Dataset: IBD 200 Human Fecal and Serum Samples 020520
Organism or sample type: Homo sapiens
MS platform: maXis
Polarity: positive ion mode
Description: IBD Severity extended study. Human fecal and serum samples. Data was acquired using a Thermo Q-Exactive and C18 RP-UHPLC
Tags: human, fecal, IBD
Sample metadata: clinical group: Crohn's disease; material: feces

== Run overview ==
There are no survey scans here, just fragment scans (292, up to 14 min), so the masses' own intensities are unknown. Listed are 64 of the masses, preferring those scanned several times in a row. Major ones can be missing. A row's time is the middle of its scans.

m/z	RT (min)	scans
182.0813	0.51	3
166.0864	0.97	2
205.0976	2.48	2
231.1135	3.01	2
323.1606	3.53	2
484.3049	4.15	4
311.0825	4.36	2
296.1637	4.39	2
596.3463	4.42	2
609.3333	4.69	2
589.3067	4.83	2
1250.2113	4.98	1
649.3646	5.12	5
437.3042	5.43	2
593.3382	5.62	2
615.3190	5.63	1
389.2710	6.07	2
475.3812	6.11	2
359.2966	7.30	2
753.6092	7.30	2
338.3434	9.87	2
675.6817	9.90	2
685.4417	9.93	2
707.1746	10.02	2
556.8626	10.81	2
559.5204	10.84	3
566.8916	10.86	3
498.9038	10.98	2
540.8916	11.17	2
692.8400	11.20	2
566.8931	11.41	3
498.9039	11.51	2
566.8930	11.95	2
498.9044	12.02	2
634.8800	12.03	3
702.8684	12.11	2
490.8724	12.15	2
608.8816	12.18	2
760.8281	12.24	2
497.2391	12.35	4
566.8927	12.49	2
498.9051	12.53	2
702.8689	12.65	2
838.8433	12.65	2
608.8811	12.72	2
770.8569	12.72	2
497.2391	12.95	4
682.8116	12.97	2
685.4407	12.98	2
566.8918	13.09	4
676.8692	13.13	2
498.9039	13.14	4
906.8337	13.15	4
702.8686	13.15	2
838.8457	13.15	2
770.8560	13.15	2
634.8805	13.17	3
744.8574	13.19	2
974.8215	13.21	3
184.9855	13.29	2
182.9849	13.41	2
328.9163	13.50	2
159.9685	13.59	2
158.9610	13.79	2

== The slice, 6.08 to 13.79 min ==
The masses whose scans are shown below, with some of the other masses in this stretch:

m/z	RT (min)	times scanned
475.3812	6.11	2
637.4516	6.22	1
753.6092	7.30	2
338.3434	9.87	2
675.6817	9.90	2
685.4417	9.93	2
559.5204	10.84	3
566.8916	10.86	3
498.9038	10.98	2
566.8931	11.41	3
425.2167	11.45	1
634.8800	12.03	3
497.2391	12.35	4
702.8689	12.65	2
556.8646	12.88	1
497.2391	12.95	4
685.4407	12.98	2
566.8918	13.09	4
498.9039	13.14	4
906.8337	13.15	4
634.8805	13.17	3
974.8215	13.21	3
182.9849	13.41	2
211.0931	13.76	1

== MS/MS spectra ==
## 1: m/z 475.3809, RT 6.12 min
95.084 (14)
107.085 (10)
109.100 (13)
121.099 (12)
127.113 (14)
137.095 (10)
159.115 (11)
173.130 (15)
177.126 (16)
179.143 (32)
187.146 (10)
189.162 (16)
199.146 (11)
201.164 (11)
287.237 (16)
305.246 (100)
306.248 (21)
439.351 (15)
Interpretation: Neutral losses: 2 H2O to 439.351. Low-mass fragments fit 173.130 C13H17+, 159.115 C12H15+, 137.095 C9H13O+, 109.100 C8H13+, 95.084 C7H11+. Formula: undetermined. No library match.

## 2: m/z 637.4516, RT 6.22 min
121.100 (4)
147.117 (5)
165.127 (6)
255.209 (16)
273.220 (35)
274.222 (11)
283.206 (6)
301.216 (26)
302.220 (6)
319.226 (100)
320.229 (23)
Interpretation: Ion formula C40H61O6+; adduct and structure open. Another ion of the same compound would help confirm this.

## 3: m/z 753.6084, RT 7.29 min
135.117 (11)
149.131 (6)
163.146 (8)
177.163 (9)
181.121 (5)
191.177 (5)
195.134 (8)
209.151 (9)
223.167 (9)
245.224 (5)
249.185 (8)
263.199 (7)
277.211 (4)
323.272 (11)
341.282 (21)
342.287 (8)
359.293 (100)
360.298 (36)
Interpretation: Ion formula C48H81O6+; adduct and structure open.

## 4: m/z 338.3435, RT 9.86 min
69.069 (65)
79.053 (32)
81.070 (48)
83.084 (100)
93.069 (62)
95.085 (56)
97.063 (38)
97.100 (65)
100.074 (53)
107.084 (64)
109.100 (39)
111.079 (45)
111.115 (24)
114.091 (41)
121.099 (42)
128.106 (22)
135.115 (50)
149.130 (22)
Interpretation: Level 3: C22H43NO | [M+H]+ | FA 22:1 amide or isomer.
Peaks:
69.069: C5H9+
81.070: C6H9+
83.084: C6H11+
93.069: C7H9+
95.085: C7H11+
97.063: C6H9O+
97.100: C7H13+
100.074: C5H10NO+
107.084: C8H11+
109.100: C8H13+
111.079: C7H11O+
111.115: C8H15+
114.091: C6H12NO+
121.099: C9H13+
128.106: C7H14NO+
135.115: C10H15+

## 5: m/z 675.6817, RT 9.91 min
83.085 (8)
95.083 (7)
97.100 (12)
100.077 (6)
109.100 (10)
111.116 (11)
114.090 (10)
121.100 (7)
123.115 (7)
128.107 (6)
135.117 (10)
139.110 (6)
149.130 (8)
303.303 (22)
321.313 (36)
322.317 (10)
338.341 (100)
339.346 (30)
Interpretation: Appears at about the same time as scan 4, and the two masses fit one molecule, C22H43NO, as [M+H]+ there and [2M+H]+ here. So this ion is probably C44H87N2O2+.

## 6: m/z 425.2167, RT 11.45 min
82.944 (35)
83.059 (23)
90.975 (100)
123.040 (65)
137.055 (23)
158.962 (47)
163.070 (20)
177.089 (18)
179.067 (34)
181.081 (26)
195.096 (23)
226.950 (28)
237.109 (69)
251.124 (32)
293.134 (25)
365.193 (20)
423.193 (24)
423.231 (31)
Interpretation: Ion formula probably C20H34NaO8+. This spectrum alone may not be enough to confirm it.

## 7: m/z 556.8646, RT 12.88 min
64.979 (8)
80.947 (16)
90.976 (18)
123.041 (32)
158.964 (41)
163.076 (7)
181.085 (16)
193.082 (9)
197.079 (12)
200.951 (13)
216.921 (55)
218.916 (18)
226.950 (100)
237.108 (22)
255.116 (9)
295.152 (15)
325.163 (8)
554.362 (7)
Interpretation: Likely inorganic or metal-containing ion.

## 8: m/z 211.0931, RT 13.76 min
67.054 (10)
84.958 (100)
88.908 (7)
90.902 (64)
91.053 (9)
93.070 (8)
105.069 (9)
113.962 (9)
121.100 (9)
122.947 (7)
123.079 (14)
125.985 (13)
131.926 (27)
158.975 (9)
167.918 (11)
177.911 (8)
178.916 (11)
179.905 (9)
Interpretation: Low-mass fragments fit 67.054 C5H7+. Formula: undetermined. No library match.

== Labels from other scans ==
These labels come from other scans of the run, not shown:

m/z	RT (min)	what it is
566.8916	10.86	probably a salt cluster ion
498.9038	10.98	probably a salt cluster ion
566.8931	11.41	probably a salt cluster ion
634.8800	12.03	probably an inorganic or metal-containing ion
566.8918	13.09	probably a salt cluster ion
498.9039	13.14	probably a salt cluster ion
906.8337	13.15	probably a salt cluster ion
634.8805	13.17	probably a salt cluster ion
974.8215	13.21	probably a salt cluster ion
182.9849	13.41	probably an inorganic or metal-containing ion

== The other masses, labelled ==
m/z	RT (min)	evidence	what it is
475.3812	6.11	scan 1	unknown
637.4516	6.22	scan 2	probably C40H61O6+
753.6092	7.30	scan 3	probably C48H81O6+
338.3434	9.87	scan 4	tentatively FA 22:1 amide or an isomer, C22H43NO [M+H]+, usually a lab contaminant
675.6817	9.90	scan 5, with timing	probably [2M+H]+ of the molecule that gives 338.3434 (tentatively FA 22:1 amide or an isomer), usually a lab contaminant
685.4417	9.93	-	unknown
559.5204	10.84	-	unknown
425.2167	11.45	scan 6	tentatively C20H34NaO8+
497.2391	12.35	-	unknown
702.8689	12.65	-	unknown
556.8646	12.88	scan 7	probably an inorganic or metal-containing ion
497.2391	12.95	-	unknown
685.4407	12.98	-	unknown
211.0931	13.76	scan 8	unknown

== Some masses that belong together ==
- At 9.87 min, 2 masses probably come from one molecule, tentatively FA 22:1 amide or an isomer (C22H43NO), usually a lab contaminant: 338.3434 [M+H]+ and 675.6817 [2M+H]+.